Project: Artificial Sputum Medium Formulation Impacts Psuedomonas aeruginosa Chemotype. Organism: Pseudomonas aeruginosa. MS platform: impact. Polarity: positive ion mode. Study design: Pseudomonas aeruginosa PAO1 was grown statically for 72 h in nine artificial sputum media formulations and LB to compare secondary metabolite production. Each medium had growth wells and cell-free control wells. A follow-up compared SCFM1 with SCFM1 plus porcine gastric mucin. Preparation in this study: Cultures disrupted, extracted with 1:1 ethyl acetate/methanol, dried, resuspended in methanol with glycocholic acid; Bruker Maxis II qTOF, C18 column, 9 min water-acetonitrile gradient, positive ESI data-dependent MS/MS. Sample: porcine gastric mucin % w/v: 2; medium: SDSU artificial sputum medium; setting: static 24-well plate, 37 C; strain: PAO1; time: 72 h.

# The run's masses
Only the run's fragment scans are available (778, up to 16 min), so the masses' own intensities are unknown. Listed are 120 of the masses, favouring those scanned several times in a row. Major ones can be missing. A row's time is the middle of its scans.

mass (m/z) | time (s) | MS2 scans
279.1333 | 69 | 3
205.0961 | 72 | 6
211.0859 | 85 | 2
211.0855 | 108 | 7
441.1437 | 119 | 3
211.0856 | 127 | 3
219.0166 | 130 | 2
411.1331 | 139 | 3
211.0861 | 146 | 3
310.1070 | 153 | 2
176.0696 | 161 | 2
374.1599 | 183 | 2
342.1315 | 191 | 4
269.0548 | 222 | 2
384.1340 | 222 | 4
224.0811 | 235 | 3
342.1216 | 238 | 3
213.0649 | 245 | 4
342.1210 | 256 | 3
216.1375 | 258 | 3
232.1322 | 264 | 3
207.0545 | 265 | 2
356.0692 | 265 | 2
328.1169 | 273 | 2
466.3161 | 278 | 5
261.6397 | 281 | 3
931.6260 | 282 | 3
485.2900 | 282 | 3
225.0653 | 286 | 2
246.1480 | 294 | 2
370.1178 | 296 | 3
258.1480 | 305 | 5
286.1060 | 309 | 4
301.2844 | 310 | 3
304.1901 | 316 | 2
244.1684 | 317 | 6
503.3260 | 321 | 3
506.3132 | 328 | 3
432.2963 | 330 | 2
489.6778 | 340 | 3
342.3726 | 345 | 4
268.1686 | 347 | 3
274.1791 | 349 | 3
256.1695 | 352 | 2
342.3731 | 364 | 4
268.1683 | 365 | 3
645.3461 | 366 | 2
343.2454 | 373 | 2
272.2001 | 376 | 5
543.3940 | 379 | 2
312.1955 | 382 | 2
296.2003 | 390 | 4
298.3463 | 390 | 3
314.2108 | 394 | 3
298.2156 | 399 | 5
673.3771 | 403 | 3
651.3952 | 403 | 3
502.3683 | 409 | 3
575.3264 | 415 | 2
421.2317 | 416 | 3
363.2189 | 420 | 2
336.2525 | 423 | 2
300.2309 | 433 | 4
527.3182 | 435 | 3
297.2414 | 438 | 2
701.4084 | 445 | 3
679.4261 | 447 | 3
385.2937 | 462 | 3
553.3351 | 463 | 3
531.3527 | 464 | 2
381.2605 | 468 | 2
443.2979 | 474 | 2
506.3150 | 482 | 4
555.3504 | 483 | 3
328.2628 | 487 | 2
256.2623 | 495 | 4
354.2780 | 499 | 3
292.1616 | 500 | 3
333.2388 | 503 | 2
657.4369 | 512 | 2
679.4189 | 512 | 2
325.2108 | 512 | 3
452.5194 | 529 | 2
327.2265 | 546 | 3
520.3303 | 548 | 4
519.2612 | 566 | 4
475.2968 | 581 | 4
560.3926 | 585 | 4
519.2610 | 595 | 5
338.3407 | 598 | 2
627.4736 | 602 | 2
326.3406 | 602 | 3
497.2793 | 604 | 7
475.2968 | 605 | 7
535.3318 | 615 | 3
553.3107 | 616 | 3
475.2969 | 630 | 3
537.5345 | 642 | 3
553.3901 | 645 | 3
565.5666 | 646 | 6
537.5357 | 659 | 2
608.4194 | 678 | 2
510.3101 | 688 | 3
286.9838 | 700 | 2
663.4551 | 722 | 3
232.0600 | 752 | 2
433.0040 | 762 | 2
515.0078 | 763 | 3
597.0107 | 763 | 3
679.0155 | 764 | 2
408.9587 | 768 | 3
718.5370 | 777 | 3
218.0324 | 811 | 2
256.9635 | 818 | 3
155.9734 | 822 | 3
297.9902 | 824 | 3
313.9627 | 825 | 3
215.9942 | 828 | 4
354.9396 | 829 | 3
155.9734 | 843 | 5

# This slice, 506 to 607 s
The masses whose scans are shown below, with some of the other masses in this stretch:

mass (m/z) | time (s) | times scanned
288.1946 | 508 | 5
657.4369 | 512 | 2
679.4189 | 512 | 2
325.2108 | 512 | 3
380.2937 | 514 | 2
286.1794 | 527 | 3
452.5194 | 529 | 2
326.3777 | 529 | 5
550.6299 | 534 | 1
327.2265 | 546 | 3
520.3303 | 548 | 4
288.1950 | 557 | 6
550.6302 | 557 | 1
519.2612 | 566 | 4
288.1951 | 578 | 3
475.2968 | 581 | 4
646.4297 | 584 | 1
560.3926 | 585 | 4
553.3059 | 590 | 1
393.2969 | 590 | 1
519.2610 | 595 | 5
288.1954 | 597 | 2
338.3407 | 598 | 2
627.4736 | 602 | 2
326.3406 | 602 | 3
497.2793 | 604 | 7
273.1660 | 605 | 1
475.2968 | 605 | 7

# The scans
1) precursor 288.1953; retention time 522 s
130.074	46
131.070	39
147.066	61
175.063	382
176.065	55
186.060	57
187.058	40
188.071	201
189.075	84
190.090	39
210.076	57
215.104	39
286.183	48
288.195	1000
Best ion formula, uncertain: C18H26NO2+. This scan alone may not settle the call.

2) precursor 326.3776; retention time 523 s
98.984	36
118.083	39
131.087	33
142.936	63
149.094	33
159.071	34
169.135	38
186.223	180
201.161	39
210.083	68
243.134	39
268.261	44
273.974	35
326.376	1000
Best ion formula, uncertain: C22H48N+.

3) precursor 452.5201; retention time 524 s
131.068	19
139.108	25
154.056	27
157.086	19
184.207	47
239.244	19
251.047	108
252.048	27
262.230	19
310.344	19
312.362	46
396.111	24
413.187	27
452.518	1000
Best ion formula, uncertain: C31H66N+. This scan alone may not settle the call.

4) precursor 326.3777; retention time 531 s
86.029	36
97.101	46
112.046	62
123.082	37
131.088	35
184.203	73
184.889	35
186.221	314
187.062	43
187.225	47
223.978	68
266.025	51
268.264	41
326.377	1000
Likely Didecyl-dimethylammonium, CCCCCCCCCC[N+](C)(C)CCCCCCCCCC or a close isomer (C22H48N, [M]+).

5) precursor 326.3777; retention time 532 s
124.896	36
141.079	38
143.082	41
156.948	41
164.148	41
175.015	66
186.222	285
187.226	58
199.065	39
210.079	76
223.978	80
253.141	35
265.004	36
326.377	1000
Best ion formula, uncertain: C22H48N+.

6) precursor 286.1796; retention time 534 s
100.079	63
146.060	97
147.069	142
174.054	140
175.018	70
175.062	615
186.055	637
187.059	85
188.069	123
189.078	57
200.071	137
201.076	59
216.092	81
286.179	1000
Ion formula C18H24NO2+; adduct and structure open. This scan alone may not settle the call.

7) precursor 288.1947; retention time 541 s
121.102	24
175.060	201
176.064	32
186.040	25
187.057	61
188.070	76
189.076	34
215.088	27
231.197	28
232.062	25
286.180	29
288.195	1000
Ion formula C18H26NO2+; adduct and structure open. This scan alone may not settle the call.

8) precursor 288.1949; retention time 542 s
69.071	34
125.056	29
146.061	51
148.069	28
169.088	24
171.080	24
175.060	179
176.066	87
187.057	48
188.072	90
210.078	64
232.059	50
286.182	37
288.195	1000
Ion formula C18H26NO2+; adduct and structure open. This scan alone may not settle the call.

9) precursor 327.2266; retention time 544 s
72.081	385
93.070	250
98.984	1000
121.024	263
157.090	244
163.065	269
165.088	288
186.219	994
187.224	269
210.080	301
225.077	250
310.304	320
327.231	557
Best ion formula, uncertain: C17H31N2O4+. The call may need more than this one scan.

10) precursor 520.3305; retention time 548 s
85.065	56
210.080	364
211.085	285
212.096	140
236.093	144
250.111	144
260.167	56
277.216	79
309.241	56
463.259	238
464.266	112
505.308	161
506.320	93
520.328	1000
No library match. No formula scored well. Losses from the precursor: C4H8 to 464.266. By mass alone: 85.065 C5H9O+.

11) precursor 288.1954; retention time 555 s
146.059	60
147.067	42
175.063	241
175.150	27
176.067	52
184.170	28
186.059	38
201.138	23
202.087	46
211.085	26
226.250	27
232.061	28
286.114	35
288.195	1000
Ion formula C18H26NO2+; adduct and structure open. Likely class: Quinolines and derivatives. This scan alone may not settle the call.
Fragment ions: 146.059: C9H8NO+; 147.067: C9H9NO+•; 175.063: C10H9NO2+•; 288.195: C18H26NO2+ (precursor)

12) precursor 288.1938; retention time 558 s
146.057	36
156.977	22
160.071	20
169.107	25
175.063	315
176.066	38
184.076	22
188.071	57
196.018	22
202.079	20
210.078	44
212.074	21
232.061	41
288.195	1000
Ion formula C18H26NO2+; adduct and structure open. This scan alone may not settle the call.
Fragment ions: 175.063: C10H9NO2+•; 288.195: C18H26NO2+ (precursor)

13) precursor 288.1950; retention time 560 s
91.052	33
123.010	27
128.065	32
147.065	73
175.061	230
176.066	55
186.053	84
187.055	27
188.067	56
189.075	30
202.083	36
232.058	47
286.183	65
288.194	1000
Ion formula C18H26NO2+; adduct and structure open. This scan alone may not settle the call.

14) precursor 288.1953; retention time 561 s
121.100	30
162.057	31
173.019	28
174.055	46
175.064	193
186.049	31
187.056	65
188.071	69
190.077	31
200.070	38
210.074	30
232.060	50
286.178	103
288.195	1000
Ion formula C18H26NO2+; adduct and structure open.

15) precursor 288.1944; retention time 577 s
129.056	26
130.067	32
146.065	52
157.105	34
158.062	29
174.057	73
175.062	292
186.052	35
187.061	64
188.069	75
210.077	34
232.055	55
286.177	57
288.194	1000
Ion formula C18H26NO2+; adduct and structure open.

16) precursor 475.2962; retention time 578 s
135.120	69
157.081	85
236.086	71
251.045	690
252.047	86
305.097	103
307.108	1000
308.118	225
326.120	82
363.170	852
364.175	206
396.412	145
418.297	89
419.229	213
C28H44O4P+; most likely C28H43O4P as [M+H]+. No structure assigned. This scan alone may not settle the call.
Chance of each structure for C28H43O4P [M+H]+: bis(2,4-ditert-butylphenyl) hydrogen phosphate, CC(C)(C)c1ccc(OP(=O)(O)Oc2ccc(C(C)(C)C)cc2C(C)(C)C)c(C(C)(C)C)c1: 36%; bis(2,6-ditert-butylphenyl) hydrogen phosphate, CC(C)(C)c1cccc(C(C)(C)C)c1OP(=O)(O)Oc1c(C(C)(C)C)cccc1C(C)(C)C: 5%; bis(4-tert-butylphenyl) 2-ethylhexyl phosphate, CCCCC(CC)COP(=O)(Oc1ccc(C(C)(C)C)cc1)Oc1ccc(C(C)(C)C)cc1: 3%; CC(C)(C)CC(C)(C)c1ccc(OP(=O)(O)Oc2ccc(C(C)(C)CC(C)(C)C)cc2)cc1: 3%; something else: 53%
Fragment ions: 251.045: C12H12O4P+; 307.108: C16H20O4P+; 363.170: C20H28O4P+

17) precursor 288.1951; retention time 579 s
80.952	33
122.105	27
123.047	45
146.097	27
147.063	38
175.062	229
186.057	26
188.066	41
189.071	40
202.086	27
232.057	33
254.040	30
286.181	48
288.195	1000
Ion formula C18H26NO2+; adduct and structure open.

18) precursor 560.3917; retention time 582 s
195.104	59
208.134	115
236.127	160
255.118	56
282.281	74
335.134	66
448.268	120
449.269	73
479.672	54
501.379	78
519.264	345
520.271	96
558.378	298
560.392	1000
Best ion formula, uncertain: C33H54NO6+. This scan alone may not settle the call.

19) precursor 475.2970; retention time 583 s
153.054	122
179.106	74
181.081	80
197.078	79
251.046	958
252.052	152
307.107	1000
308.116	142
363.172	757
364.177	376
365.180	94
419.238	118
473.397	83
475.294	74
Tentatively bis(2,4-ditert-butylphenyl) hydrogen phosphate, CC(C)(C)c1ccc(OP(=O)(O)Oc2ccc(C(C)(C)C)cc2C(C)(C)C)c(C(C)(C)C)c1 (C28H43O4P, [M+H]+).
Chance of each structure for C28H43O4P [M+H]+: bis(2,4-ditert-butylphenyl) hydrogen phosphate, CC(C)(C)c1ccc(OP(=O)(O)Oc2ccc(C(C)(C)C)cc2C(C)(C)C)c(C(C)(C)C)c1: 62%; something else: 38%
Fragment ions: 251.046: C12H12O4P+; 307.107: C16H20O4P+; 308.116: C16H21O4P+•; 363.172: C20H28O4P+; 475.294: C28H44O4P+ (precursor)

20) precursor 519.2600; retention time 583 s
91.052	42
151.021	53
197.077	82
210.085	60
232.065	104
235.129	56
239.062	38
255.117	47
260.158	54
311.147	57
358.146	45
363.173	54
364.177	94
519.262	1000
Tentatively Cc1c(C)c(S(=O)(=O)NC(N)=NCCCC(N)C(=O)OC(C)(C)C)c(C)c2c1OC(C)(C)CC2 (C24H40N4O5S, [M+Na]+). This ion alone may not settle the call.
Fragment ions: 151.021: C8H7OS+; 197.077: C8H14NaO4+; 232.065: C12H12N2OS+•; 260.158: C11H22N3O4+; 311.147: C15H20N4NaO2+; 519.262: C24H40N4NaO5S+ (precursor)

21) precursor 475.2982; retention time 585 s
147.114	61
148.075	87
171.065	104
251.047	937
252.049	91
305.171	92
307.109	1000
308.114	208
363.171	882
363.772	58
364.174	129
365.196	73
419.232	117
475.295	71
Tentatively bis(2,4-ditert-butylphenyl) hydrogen phosphate, CC(C)(C)c1ccc(OP(=O)(O)Oc2ccc(C(C)(C)C)cc2C(C)(C)C)c(C(C)(C)C)c1 (C28H43O4P, [M+H]+).
Chance of each structure for C28H43O4P [M+H]+: bis(2,4-ditert-butylphenyl) hydrogen phosphate, CC(C)(C)c1ccc(OP(=O)(O)Oc2ccc(C(C)(C)C)cc2C(C)(C)C)c(C(C)(C)C)c1: 63%; something else: 37%
Fragment ions: 307.109: C16H20O4P+; 363.171: C20H28O4P+; 419.232: C24H36O4P+; 475.295: C28H44O4P+ (precursor)

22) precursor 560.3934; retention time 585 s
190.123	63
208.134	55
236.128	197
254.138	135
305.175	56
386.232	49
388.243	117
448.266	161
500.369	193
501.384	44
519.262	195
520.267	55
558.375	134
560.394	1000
Best ion formula, uncertain: C33H54NO6+. This scan alone may not settle the call.

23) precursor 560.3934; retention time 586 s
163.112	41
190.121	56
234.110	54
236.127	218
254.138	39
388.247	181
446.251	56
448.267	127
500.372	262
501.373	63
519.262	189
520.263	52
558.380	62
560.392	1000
C31H55NNaO6+; most likely C31H55NO6 as [M+Na]+. No structure assigned.
Fragment ions: 163.112: C11H15O+; 190.121: C12H16NO+; 236.127: C13H18NO3+; 254.138: C13H20NO4+; 446.251: C23H37NNaO6+; 448.267: C23H39NNaO6+; 500.372: C31H50NO4+; 560.392: C31H55NNaO6+ (precursor)

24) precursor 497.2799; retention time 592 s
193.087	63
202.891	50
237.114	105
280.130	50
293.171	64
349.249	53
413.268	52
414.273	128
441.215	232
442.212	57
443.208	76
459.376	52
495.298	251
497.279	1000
Best ion formula, uncertain: C24H41N4O5S+. This scan alone may not settle the call.
Chance of each structure for C24H40N4O5S [M+H]+: Cc1c(C)c(S(=O)(=O)NC(N)=NCCCC(N)C(=O)OC(C)(C)C)c(C)c2c1OC(C)(C)CC2: 29%; something else: 71%
Fragment ions: 280.130: C10H22N3O4S+; 293.171: C15H23N3O3+•; 349.249: C17H37N2O3S+; 414.273: C24H36N3O3+; 441.215: C20H33N4O5S+; 497.279: C24H41N4O5S+ (precursor)

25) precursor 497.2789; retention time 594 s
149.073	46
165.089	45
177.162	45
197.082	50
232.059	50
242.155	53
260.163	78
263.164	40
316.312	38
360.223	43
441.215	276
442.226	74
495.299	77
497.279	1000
Best ion formula, uncertain: C24H41N4O5S+. This scan alone may not settle the call.
Chance of each structure for C24H40N4O5S [M+H]+: Cc1c(C)c(S(=O)(=O)NC(N)=NCCCC(N)C(=O)OC(C)(C)C)c(C)c2c1OC(C)(C)CC2: 34%; something else: 66%
Fragment ions: 149.073: C5H13N2OS+; 165.089: C10H13O2+; 177.162: C13H21+; 232.059: C12H10NO4+; 260.163: C16H22NO2+; 263.164: C16H23O3+; 360.223: C21H32N2OS+•; 441.215: C20H33N4O5S+; 497.279: C24H41N4O5S+ (precursor)

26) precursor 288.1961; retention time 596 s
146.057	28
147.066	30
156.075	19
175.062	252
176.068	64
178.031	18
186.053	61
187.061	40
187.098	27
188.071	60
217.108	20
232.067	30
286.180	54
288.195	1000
Ion formula C18H26NO2+; adduct and structure open.

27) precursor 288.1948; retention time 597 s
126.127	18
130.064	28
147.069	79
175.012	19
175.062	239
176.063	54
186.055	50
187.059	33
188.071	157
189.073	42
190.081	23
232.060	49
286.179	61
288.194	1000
Ion formula C18H26NO2+; adduct and structure open. Likely class: Quinolines and derivatives. This scan alone may not settle the call.
Fragment ions: 126.127: C8H16N+; 130.064: C9H8N+; 175.062: C10H9NO2+•; 188.071: C11H10NO2+; 288.194: C18H26NO2+ (precursor)

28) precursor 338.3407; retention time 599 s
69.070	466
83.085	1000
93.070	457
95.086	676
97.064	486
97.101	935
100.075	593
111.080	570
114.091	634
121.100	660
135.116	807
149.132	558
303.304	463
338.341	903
C22H44NO+; most likely C22H43NO as [M+H]+. No structure assigned. Likely class: Fatty Acyls.
Fragment ions: 69.070: C5H9+; 83.085: C6H11+; 93.070: C7H9+; 95.086: C7H11+; 97.064: C6H9O+; 97.101: C7H13+; 100.075: C5H10NO+; 111.080: C7H11O+; 114.091: C6H12NO+; 121.100: C9H13+; 135.116: C10H15+; 149.132: C11H17+; 303.304: C22H39+; 338.341: C22H44NO+ (precursor)

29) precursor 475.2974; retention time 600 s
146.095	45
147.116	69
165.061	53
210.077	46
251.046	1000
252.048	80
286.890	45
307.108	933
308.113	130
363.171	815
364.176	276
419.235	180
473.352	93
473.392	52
C28H44O4P+; most likely C28H43O4P as [M+H]+. No structure assigned. Likely class: Organic phosphoric acids and derivatives.
Fragment ions: 147.116: C11H15+; 251.046: C12H12O4P+; 307.108: C16H20O4P+; 363.171: C20H28O4P+

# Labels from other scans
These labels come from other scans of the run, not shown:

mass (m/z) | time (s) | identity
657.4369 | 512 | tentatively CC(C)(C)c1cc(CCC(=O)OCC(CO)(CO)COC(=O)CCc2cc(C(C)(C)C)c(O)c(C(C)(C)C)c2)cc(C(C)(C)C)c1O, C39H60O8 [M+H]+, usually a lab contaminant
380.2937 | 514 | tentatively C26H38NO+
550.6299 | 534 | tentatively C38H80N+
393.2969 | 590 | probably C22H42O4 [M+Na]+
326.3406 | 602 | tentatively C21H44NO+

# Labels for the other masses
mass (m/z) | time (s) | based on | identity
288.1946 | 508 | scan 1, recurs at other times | tentatively C18H26NO2+ (perhaps background, or a peak's tail)
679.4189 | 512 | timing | probably [M+Na]+ of the molecule that gives 657.4369 (C39H60O8), usually a lab contaminant
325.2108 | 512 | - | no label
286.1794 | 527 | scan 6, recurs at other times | probably C18H24NO2+ (perhaps background, or a peak's tail)
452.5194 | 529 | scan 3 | tentatively C31H66N+
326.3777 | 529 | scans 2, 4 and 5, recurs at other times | likely Didecyl-dimethylammonium or an isomer, C22H48N [M]+, usually a lab contaminant (perhaps background, or a peak's tail)
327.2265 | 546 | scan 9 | tentatively C17H31N2O4+
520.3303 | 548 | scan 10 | no label
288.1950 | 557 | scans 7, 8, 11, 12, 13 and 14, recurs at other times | probably C18H26NO2+ (perhaps background, or a peak's tail)
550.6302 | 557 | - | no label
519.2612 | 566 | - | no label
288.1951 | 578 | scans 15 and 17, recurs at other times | probably C18H26NO2+ (perhaps background, or a peak's tail)
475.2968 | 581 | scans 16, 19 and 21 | tentatively bis(2,4-ditert-butylphenyl) hydrogen phosphate, C28H43O4P [M+H]+, usually a lab contaminant
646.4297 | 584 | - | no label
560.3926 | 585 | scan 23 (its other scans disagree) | probably C31H55NO6 [M+Na]+
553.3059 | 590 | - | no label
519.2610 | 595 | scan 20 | tentatively Cc1c(C)c(S(=O)(=O)NC(N)=NCCCC(N)C(=O)OC(C)(C)C)c(C)c2c1OC(C)(C)CC2, C24H40N4O5S [M+Na]+
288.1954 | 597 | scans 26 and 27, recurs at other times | probably C18H26NO2+ (perhaps background, or a peak's tail)
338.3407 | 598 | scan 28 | probably C22H43NO [M+H]+
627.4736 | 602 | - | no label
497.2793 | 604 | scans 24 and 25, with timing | tentatively C24H41N4O5S+, though it may just be [M+Na]+ of the molecule that gives 475.2968 (C28H43O4P)
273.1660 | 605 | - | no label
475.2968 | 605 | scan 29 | probably C28H43O4P [M+H]+

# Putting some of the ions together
- At 512 s, 2 masses probably come from one molecule, tentatively CC(C)(C)c1cc(CCC(=O)OCC(CO)(CO)COC(=O)CCc2cc(C(C)(C)C)c(O)c(C(C)(C)C)c2)cc(C(C)(C)C)c1O (C39H60O8), usually a lab contaminant: 657.4369 [M+H]+ and 679.4189 [M+Na]+.